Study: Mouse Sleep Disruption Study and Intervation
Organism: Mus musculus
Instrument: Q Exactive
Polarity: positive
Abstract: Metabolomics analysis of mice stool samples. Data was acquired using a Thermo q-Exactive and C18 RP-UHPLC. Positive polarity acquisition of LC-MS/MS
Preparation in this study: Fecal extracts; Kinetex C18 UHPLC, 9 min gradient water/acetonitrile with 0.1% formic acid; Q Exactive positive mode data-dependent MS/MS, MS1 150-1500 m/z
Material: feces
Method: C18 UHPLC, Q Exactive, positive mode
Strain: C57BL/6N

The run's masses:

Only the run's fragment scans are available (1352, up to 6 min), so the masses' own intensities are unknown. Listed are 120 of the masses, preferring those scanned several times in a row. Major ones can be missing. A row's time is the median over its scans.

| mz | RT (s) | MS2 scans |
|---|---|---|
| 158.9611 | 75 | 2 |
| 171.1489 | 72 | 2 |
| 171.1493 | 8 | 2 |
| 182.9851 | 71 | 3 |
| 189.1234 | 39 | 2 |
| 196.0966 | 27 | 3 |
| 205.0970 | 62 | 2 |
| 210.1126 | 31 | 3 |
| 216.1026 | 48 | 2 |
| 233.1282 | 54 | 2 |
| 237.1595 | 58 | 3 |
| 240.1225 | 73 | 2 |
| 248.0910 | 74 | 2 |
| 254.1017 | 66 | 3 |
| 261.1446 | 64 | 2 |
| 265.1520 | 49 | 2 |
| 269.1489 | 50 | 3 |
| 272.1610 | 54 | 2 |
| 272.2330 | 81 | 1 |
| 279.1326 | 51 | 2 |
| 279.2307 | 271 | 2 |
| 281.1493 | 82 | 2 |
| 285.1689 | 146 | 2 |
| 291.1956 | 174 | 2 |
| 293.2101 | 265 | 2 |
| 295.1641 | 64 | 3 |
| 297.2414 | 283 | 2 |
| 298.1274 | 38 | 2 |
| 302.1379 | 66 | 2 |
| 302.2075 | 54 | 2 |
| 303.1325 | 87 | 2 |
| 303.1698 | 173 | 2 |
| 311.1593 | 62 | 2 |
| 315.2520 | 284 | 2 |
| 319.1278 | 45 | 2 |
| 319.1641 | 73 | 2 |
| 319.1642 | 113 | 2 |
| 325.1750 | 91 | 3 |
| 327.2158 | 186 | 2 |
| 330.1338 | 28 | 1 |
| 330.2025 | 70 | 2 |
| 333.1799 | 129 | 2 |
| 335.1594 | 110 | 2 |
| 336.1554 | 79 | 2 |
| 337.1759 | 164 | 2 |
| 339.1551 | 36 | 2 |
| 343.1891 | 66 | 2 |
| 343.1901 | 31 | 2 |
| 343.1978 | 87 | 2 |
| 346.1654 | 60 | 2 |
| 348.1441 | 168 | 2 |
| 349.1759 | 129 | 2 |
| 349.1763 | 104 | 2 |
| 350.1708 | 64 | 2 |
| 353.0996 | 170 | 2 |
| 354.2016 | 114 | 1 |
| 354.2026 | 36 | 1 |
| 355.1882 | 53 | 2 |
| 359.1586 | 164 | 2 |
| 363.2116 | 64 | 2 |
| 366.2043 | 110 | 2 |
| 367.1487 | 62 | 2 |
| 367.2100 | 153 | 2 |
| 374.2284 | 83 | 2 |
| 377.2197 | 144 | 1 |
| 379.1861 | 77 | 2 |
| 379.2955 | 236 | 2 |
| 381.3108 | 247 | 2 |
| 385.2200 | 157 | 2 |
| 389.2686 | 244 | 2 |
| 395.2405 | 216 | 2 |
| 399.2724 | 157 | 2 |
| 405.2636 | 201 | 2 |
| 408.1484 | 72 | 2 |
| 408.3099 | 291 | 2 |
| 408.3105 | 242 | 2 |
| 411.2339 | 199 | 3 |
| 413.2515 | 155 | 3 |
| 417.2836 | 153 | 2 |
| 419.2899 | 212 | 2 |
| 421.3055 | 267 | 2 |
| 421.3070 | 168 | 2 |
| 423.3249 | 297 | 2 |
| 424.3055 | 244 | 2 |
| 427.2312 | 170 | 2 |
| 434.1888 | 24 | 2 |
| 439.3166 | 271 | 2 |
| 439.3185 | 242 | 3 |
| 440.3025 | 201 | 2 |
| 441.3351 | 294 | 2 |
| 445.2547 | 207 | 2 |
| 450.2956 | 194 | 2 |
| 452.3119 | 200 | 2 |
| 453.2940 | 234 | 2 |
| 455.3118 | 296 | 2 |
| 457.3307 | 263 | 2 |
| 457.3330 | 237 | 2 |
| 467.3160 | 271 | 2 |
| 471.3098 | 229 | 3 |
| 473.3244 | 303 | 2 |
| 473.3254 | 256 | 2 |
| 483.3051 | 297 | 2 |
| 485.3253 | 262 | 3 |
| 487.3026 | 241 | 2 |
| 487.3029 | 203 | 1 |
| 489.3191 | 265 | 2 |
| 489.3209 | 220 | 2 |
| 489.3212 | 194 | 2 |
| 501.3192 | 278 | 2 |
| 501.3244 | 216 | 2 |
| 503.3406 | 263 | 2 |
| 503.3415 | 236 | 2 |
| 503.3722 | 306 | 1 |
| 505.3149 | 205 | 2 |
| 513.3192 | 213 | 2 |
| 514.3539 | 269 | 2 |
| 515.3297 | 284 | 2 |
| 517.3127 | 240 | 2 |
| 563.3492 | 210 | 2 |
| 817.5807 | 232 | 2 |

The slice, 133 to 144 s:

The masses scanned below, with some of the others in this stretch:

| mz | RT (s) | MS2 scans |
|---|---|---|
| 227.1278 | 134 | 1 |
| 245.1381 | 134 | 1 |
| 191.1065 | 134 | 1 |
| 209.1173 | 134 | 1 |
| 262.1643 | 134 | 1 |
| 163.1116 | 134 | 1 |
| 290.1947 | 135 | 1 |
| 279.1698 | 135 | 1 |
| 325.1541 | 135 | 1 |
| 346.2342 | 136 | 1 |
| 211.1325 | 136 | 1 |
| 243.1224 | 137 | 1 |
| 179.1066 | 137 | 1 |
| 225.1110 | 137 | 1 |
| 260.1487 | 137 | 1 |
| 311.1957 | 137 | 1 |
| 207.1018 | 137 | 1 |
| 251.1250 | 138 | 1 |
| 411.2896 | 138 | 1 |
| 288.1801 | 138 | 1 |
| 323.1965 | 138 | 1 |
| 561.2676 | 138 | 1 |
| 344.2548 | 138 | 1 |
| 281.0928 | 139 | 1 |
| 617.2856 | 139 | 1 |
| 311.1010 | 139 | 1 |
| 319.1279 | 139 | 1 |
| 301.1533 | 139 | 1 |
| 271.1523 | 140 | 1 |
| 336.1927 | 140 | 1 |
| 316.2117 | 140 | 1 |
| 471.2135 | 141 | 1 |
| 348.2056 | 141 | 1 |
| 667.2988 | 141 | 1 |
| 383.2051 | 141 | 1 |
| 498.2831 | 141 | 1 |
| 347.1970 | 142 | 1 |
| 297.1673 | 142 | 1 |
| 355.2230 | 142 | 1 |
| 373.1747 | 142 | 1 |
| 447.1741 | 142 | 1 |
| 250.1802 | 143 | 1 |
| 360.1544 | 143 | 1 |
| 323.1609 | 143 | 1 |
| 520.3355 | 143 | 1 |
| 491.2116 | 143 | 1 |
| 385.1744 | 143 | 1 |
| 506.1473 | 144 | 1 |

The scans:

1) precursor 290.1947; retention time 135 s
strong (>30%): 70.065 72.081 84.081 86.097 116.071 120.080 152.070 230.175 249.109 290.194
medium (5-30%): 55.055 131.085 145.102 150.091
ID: Best ion formula, uncertain: C14H28NO5+. Confidence 0.70.
Annotated peaks: 55.055: C4H7+; 70.065: C4H8N+; 72.081: C4H10N+; 84.081: C5H10N+; 86.097: C5H12N+; 116.071: C5H10NO2+; 131.085: C10H11+; 145.102: C11H13+; 150.091: C9H12NO+; 152.070: C8H10NO2+; 230.175: C12H24NO3+ (loss of C2H4O2); 290.194: C14H28NO5+ precursor

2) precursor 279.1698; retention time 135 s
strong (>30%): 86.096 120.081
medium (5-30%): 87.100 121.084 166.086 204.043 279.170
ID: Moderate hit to H-Leu-Phe-OH, c1(CC(NC(=O)C(N)CC(C)C)C(=O)O)ccccc1; C15H22N2O3 as [M+H]+. The formula is firmer than the structure. The spectrum does not separate it from H-Phe-Leu-OH (CC(C)CC(NC(=O)C(N)Cc1ccccc1)C(=O)O). (Carboxylic acids and derivatives).
Annotated peaks: 86.096: C5H12N+; 166.086: C9H12NO2+; 279.170: C15H23N2O3+ precursor

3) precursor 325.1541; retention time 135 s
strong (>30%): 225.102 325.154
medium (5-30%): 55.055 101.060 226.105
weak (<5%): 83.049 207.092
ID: Tentative formulas, best first: C19H21N2O3+, score 0.89. The first would be C19H20N2O3 as [M+H]+. Under C19H21N2O3+: assigned product ions: 225.102 C14H13N2O+, 207.092 C14H11N2+, 101.060 C5H9O2+, 83.049 C5H7O+, 55.055 C4H7+. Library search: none.

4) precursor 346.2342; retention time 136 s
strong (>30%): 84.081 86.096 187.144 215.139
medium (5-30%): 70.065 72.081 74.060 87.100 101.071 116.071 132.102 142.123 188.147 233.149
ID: Ion C16H32N3O5+, likely [M+H]+ of C16H31N3O5; structure open. Confidence 0.95. Class: Polypeptides.
Structure candidates for C16H31N3O5 [M+H]+, most likely first: Thr-Ile-Ile, CCC(C)C(NC(=O)C(NC(=O)C(N)C(C)O)C(C)CC)C(=O)O, p=13%; Thr-Ile-Leu, CCC(C)C(NC(=O)C(N)C(C)O)C(=O)NC(CC(C)C)C(=O)O, p=7%; Thr-Leu-Ile, CCC(C)C(NC(=O)C(CC(C)C)NC(=O)C(N)C(C)O)C(=O)O, p=5%; none of these, p=75%
Annotated peaks: 70.065: C4H8N+; 72.081: C4H10N+; 74.060: C3H8NO+; 84.081: C5H10N+; 86.096: C5H12N+; 101.071: C4H9N2O+; 116.071: C5H10NO2+; 132.102: C6H14NO2+; 142.123: C8H16NO+; 187.144: C9H19N2O2+; 215.139: C10H19N2O3+; 233.149: C10H21N2O4+

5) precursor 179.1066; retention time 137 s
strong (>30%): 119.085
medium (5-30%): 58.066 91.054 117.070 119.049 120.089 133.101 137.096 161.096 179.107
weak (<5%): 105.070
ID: Ion C11H15O2+, likely [M+H]+ of C11H14O2; structure open. Confidence 0.77.
Annotated peaks: 91.054: C7H7+ (loss of C4H8O2); 105.070: C8H9+ (loss of C3H6O2); 117.070: C9H9+ (loss of C2H6O2); 119.049: C8H7O+ (loss of C3H8O); 119.085: C9H11+ (loss of C2H4O2); 133.101: C10H13+ (loss of CH2O2); 137.096: C9H13O+ (loss of C2H2O); 161.096: C11H13O+ (loss of H2O); 179.107: C11H15O2+ precursor

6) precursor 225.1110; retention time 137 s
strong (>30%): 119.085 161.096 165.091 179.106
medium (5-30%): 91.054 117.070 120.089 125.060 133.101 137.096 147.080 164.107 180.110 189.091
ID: Ion C12H17O4+, likely [M+H]+ of C12H16O4; structure open. Confidence 0.71.
Annotated peaks: 91.054: C7H7+; 117.070: C9H9+; 119.085: C9H11+; 125.060: C7H9O2+; 133.101: C10H13+ (loss of C2H4O4); 137.096: C9H13O+ (loss of C3H4O3); 147.080: C10H11O+ (loss of C2H6O3); 161.096: C11H13O+ (loss of CH2O2 + H2O); 165.091: C10H13O2+ (loss of C2H4O2); 179.106: C11H15O2+ (loss of CH2O2); 189.091: C12H13O2+ (loss of 2 H2O)

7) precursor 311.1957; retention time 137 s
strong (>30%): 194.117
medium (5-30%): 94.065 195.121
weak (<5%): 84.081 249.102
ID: Best ion formula, uncertain: C16H27N2O4+. This spectrum alone may not be enough to confirm it. Confidence 0.67.
Annotated peaks: 84.081: C5H10N+; 94.065: C6H8N+; 194.117: C11H16NO2+

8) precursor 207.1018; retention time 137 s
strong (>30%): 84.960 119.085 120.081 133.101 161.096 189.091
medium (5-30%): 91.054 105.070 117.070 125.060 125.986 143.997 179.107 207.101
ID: Appears at about the same time as scan 6, and together they fit one molecule, C12H16O4, as [M+H]+ there and [M+H-H2O]+ here. Without that clue: Mass differences fit H2O to 189.091, CO to 179.107, CH2O2 to 161.096, C2H2O3 to 133.101. By mass alone: 133.101 C10H13+, 119.085 C9H11+, 117.070 C9H9+, 105.070 C8H9+, 91.054 C7H7+. Often a marker: 91.054 (benzyl or tropylium); isomers are possible. No formula scored well. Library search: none.

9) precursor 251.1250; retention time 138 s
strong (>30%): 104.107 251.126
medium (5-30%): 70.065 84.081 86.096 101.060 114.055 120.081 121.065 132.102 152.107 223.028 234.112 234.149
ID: By mass alone: 114.055 C5H8NO2+, 104.107 C5H14NO+, 86.096 C5H12N+, 84.081 C5H10N+, 70.065 C4H8N+. Often a marker: 104.107 (choline), 86.096 (leucine or isoleucine immonium), 84.081 (lysine or pipecolate immonium); isomers are possible. No formula scored well. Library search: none.

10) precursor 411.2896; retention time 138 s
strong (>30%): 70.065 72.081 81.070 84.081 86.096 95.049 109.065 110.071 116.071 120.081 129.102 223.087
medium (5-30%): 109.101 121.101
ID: By mass alone: 121.101 C9H13+, 116.071 C5H10NO2+, 109.101 C8H13+, 86.096 C5H12N+, 84.081 C5H10N+, 81.070 C6H9+, 72.081 C4H10N+, 70.065 C4H8N+. Often a marker: 86.096 (leucine or isoleucine immonium), 84.081 (lysine or pipecolate immonium), 70.065 (proline immonium); isomers are possible. Tentative formulas, best first: C19H43N2O5S+, score 0.41. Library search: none.

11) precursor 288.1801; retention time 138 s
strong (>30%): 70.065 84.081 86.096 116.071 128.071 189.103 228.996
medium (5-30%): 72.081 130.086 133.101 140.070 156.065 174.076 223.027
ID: Best ion formula, uncertain: C14H26NO5+. Confidence 0.54.
Annotated peaks: 70.065: C4H8N+; 72.081: C4H10N+; 84.081: C5H10N+; 86.096: C5H12N+; 116.071: C5H10NO2+; 128.071: C6H10NO2+; 133.101: C10H13+; 140.070: C7H10NO2+; 156.065: C7H10NO3+; 174.076: C7H12NO4+

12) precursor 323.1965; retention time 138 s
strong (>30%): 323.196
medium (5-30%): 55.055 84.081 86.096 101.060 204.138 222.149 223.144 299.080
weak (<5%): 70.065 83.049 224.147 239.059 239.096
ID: Best ion formula, uncertain: C17H27N2O4+. Confidence 0.64.
Annotated peaks: 55.055: C4H7+; 70.065: C4H8N+; 83.049: C5H7O+; 84.081: C5H10N+; 86.096: C5H12N+; 101.060: C5H9O2+; 204.138: C13H18NO+; 222.149: C13H20NO2+; 223.144: C12H19N2O2+; 323.196: C17H27N2O4+ precursor

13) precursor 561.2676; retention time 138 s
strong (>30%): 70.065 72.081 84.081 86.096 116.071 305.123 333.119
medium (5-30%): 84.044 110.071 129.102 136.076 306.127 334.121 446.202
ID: Best ion formula, uncertain: C24H38N6NaO8+. This ion alone may not settle the call. Confidence 0.68.
Annotated peaks: 70.065: C4H8N+; 72.081: C4H10N+; 84.044: C4H6NO+; 84.081: C5H10N+; 86.096: C5H12N+; 110.071: C5H8N3+; 116.071: C5H10NO2+; 129.102: C6H13N2O+; 136.076: C8H10NO+

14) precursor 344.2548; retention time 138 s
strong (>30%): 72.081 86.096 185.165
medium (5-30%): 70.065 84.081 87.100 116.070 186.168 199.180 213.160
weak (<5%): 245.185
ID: Ion C17H34N3O4+, likely [M+H]+ of C17H33N3O4; structure open. Confidence 0.98. Class: Polypeptides.
Structure candidates for C17H33N3O4 [M+H]+, most likely first: Val-Ile-Ile, CCC(C)C(NC(=O)C(NC(=O)C(N)C(C)C)C(C)CC)C(=O)O, p=6%; Val-Ile-Leu, CCC(C)C(NC(=O)C(N)C(C)C)C(=O)NC(CC(C)C)C(=O)O, p=4%; Val-Leu-Ile, CCC(C)C(NC(=O)C(CC(C)C)NC(=O)C(N)C(C)C)C(=O)O, p=3%; none of these, p=87%
Annotated peaks: 70.065: C4H8N+; 72.081: C4H10N+; 84.081: C5H10N+; 86.096: C5H12N+; 116.070: C5H10NO2+; 185.165: C10H21N2O+; 199.180: C11H23N2O+; 213.160: C11H21N2O2+; 245.185: C12H25N2O3+ (loss of C5H9NO)

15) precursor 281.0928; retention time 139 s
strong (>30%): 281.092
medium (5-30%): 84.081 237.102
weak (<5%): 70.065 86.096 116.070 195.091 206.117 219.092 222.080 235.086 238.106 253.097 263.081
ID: Ion C16H13N2O3+, likely [M+H]+ of C16H12N2O3; structure open. Confidence 0.76.
Annotated peaks: 195.091: C13H11N2+ (loss of C3H2O3); 219.092: C15H11N2+ (loss of CH2O3); 222.080: C14H10N2O+•; 235.086: C15H11N2O+ (loss of CH2O2); 237.102: C15H13N2O+ (loss of CO2); 253.097: C15H13N2O2+ (loss of CO); 263.081: C16H11N2O2+ (loss of H2O); 281.092: C16H13N2O3+ precursor

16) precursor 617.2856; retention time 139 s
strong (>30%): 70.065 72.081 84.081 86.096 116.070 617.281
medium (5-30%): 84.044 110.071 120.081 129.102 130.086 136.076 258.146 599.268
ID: By mass alone: 116.070 C5H10NO2+, 86.096 C5H12N+, 84.081 C5H10N+, 84.044 C4H6NO+, 72.081 C4H10N+, 70.065 C4H8N+. Often a marker: 86.096 (leucine or isoleucine immonium), 84.081 (lysine or pipecolate immonium), 84.044 (glutamate or glutamine fragment); isomers are possible. No formula scored well. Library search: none.

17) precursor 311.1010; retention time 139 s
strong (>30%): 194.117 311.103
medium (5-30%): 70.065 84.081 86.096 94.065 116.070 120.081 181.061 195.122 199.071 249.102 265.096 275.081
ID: Mass differences fit 2 H2O to 275.081. By mass alone: 116.070 C5H10NO2+, 94.065 C6H8N+, 86.096 C5H12N+, 84.081 C5H10N+, 70.065 C4H8N+. Often a marker: 86.096 (leucine or isoleucine immonium), 84.081 (lysine or pipecolate immonium), 70.065 (proline immonium); isomers are possible. No formula scored well. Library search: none.

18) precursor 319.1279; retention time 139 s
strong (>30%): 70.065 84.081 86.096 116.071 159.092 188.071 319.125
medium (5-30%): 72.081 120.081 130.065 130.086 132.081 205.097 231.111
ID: Tentative formulas, best first: C16H19N2O5+, score 0.88. The first would be C16H18N2O5 as [M+H]+. Under C16H19N2O5+: fragment formulas: 205.097 C11H13N2O2+, 188.071 C11H10NO2+, 159.092 C10H11N2+, 132.081 C9H10N+, 130.065 C9H8N+, 116.071 C5H10NO2+, 86.096 C5H12N+, 84.081 C5H10N+, 72.081 C4H10N+, 70.065 C4H8N+. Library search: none.

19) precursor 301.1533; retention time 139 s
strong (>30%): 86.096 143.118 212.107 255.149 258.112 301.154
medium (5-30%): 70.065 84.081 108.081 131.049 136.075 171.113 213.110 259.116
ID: Comes out with scan 2, and together they fit one molecule, C15H22N2O3, as [M+H]+ there and [M+Na]+ here. From this scan alone: Ion C17H21N2O3+, likely [M+H]+ of C17H20N2O3; structure open. Confidence 0.79.
Annotated peaks: 70.065: C4H8N+; 84.081: C5H10N+; 86.096: C5H12N+; 108.081: C7H10N+; 131.049: C9H7O+; 136.075: C8H10NO+; 143.118: C7H15N2O+; 171.113: C8H15N2O2+; 212.107: C14H14NO+ (loss of C3H7NO2); 255.149: C16H19N2O+ (loss of CH2O2); 258.112: C15H16NO3+ (loss of C2H5N); 301.154: C17H21N2O3+ precursor

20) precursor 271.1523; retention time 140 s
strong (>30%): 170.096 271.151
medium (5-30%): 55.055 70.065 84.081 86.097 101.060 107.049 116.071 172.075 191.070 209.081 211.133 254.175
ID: Mass differences fit C2H4O2 to 211.133. By mass alone: 86.097 C5H12N+, 84.081 C5H10N+, 70.065 C4H8N+, 55.055 C4H7+. Often a marker: 86.097 (leucine or isoleucine immonium), 84.081 (lysine or pipecolate immonium), 70.065 (proline immonium); isomers are possible. No formula scored well. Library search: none.

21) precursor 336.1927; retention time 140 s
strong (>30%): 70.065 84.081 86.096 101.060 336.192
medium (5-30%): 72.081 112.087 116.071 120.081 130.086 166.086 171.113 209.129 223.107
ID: Ion C17H26N3O4+, likely [M+H]+ of C17H25N3O4; structure open. Confidence 0.83.
Structure candidates for C17H25N3O4 [M+H]+, most likely first: Gly-Leu-Phe, CC(C)CC(NC(=O)CN)C(=O)NC(Cc1ccccc1)C(=O)O, p=4%; Ile-Gly-Phe, CCC(C)C(N)C(=O)NCC(=O)NC(Cc1ccccc1)C(=O)O, p=4%; Leu-Gly-Phe, CC(C)CC(N)C(=O)NCC(=O)NC(Cc1ccccc1)C(=O)O, p=3%; none of these, p=89%
Annotated peaks: 70.065: C4H8N+; 72.081: C4H10N+; 84.081: C5H10N+; 86.096: C5H12N+; 101.060: C5H9O2+; 112.087: C5H10N3+; 116.071: C5H10NO2+; 166.086: C9H12NO2+; 171.113: C8H15N2O2+; 209.129: C11H17N2O2+; 223.107: C11H15N2O3+; 336.192: C17H26N3O4+ precursor

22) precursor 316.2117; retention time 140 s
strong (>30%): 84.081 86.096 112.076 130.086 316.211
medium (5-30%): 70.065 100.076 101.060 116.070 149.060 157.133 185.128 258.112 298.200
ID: Ion formula C16H30NO5+; adduct and structure open. This scan alone may not settle the call. Confidence 0.92.
Annotated peaks: 70.065: C4H8N+; 84.081: C5H10N+; 86.096: C5H12N+; 100.076: C5H10NO+; 101.060: C5H9O2+; 112.076: C6H10NO+; 116.070: C5H10NO2+; 149.060: C9H9O2+; 298.200: C16H28NO4+ (loss of H2O); 316.211: C16H30NO5+ precursor

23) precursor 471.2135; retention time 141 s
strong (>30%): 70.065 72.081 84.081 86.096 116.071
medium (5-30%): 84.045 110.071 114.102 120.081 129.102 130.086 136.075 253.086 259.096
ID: By mass alone: 116.071 C5H10NO2+, 86.096 C5H12N+, 84.081 C5H10N+, 84.045 C4H6NO+, 72.081 C4H10N+, 70.065 C4H8N+. Often a marker: 86.096 (leucine or isoleucine immonium), 84.081 (lysine or pipecolate immonium), 70.065 (proline immonium); isomers are possible. No formula scored well. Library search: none.

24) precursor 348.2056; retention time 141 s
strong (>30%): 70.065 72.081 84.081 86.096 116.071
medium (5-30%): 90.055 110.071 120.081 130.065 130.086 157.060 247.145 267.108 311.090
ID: By mass alone: 157.060 C6H9N2O3+, 130.065 C9H8N+, 116.071 C5H10NO2+, 90.055 C3H8NO2+, 86.096 C5H12N+, 84.081 C5H10N+, 72.081 C4H10N+, 70.065 C4H8N+. Often a marker: 86.096 (leucine or isoleucine immonium), 84.081 (lysine or pipecolate immonium), 70.065 (proline immonium); isomers are possible. No formula scored well. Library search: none.

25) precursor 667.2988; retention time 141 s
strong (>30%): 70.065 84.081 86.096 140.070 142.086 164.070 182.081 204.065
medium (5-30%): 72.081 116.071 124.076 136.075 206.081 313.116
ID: Best ion formula, uncertain: C34H43N4O10+. Confidence 0.59.
Annotated peaks: 70.065: C4H8N+; 72.081: C4H10N+; 84.081: C5H10N+; 86.096: C5H12N+; 116.071: C5H10NO2+; 124.076: C7H10NO+; 136.075: C8H10NO+; 140.070: C7H10NO2+; 142.086: C7H12NO2+; 164.070: C9H10NO2+; 182.081: C9H12NO3+; 204.065: C11H10NO3+; 206.081: C11H12NO3+

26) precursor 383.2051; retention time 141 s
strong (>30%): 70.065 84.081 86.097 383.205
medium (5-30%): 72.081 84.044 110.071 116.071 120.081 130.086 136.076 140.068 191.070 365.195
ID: Mass differences fit H2O to 365.195. By mass alone: 116.071 C5H10NO2+, 86.097 C5H12N+, 84.081 C5H10N+, 84.044 C4H6NO+, 72.081 C4H10N+, 70.065 C4H8N+. Often a marker: 86.097 (leucine or isoleucine immonium), 84.081 (lysine or pipecolate immonium), 70.065 (proline immonium); isomers are possible. No formula scored well. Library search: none.

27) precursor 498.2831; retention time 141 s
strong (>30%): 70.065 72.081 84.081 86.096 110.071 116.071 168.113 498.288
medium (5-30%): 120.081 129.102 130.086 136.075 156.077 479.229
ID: By mass alone: 116.071 C5H10NO2+, 86.096 C5H12N+, 84.081 C5H10N+, 72.081 C4H10N+, 70.065 C4H8N+. Often a marker: 86.096 (leucine or isoleucine immonium), 84.081 (lysine or pipecolate immonium), 70.065 (proline immonium); isomers are possible. Tentative formulas, best first: C24H40N3O8+, score 0.11. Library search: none.

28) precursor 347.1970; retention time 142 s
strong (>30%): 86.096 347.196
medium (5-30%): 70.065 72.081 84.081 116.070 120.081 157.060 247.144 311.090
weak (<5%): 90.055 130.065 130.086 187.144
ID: Best ion formula, uncertain: C19H27N2O4+. This ion alone may not settle the call. Confidence 0.52.
Annotated peaks: 70.065: C4H8N+; 72.081: C4H10N+; 84.081: C5H10N+; 86.096: C5H12N+; 90.055: C3H8NO2+; 116.070: C5H10NO2+; 130.065: C9H8N+; 157.060: C6H9N2O3+; 187.144: C9H19N2O2+; 247.144: C14H19N2O2+; 347.196: C19H27N2O4+ precursor

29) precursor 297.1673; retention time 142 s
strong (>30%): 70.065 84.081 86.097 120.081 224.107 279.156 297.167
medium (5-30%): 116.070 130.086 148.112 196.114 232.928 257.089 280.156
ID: Mass differences fit H2O to 279.156. By mass alone: 148.112 C10H14N+, 116.070 C5H10NO2+, 86.097 C5H12N+, 84.081 C5H10N+, 70.065 C4H8N+. Often a marker: 86.097 (leucine or isoleucine immonium), 84.081 (lysine or pipecolate immonium), 70.065 (proline immonium); isomers are possible. Tentative formulas, best first: C11H25N2O7+, score 0.30. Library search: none.

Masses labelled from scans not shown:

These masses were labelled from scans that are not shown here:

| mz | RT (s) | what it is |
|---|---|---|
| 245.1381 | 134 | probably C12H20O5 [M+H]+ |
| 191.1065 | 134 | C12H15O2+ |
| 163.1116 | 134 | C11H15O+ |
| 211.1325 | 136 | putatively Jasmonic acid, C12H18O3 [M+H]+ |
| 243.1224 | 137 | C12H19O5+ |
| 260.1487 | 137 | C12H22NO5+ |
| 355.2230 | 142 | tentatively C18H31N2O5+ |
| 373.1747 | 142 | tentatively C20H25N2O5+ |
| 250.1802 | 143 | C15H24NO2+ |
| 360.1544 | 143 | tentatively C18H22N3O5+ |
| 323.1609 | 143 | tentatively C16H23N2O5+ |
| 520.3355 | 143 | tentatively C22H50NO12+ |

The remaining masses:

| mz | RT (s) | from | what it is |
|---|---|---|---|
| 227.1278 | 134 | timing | probably [M+H-H2O]+ of the molecule that gives 245.1381 (C12H20O5) |
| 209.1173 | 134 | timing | probably [M+H-2H2O]+ of the molecule that gives 245.1381 (C12H20O5) |
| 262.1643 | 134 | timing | probably [M+NH4]+ of the molecule that gives 245.1381 (C12H20O5) |
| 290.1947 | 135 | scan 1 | tentatively C14H28NO5+ |
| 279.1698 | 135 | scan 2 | tentatively H-Leu-Phe-OH or an isomer, C15H22N2O3 [M+H]+ |
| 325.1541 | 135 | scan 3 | unlabelled |
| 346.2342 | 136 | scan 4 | probably C16H31N3O5 [M+H]+ |
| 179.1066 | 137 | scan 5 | probably C11H14O2 [M+H]+ |
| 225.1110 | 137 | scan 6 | probably C12H16O4 [M+H]+ |
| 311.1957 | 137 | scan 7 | tentatively C16H27N2O4+ |
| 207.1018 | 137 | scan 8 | unlabelled |
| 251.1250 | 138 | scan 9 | unlabelled |
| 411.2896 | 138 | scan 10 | unlabelled |
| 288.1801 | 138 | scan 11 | tentatively C14H26NO5+ |
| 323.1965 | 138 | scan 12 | tentatively C17H27N2O4+ |
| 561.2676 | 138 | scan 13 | tentatively C24H38N6NaO8+ |
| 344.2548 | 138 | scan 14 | probably C17H33N3O4 [M+H]+ |
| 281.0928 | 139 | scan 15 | probably C16H12N2O3 [M+H]+ |
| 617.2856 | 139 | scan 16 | unlabelled |
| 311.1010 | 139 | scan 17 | unlabelled |
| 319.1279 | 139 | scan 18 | unlabelled |
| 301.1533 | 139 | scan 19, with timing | probably C17H20N2O3 [M+H]+, though it may just be [M+Na]+ of the molecule that gives 279.1698 (tentatively H-Leu-Phe-OH or an isomer) |
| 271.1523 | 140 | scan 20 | unlabelled |
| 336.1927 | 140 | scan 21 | probably C17H25N3O4 [M+H]+ |
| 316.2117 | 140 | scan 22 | probably C16H30NO5+ |
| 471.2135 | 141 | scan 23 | unlabelled |
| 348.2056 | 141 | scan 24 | unlabelled |
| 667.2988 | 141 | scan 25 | tentatively C34H43N4O10+ |
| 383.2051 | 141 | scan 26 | unlabelled |
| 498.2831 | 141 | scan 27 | unlabelled |
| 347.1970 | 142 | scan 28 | tentatively C19H27N2O4+ |
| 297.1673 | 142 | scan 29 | unlabelled |
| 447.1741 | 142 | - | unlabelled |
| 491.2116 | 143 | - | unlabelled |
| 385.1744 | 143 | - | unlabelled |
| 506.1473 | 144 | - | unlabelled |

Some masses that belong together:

- At 134 s, 4 masses probably come from one molecule, C12H20O5: 245.1381 [M+H]+, 262.1643 [M+NH4]+, 227.1278 [M+H-H2O]+ and 209.1173 [M+H-2H2O]+.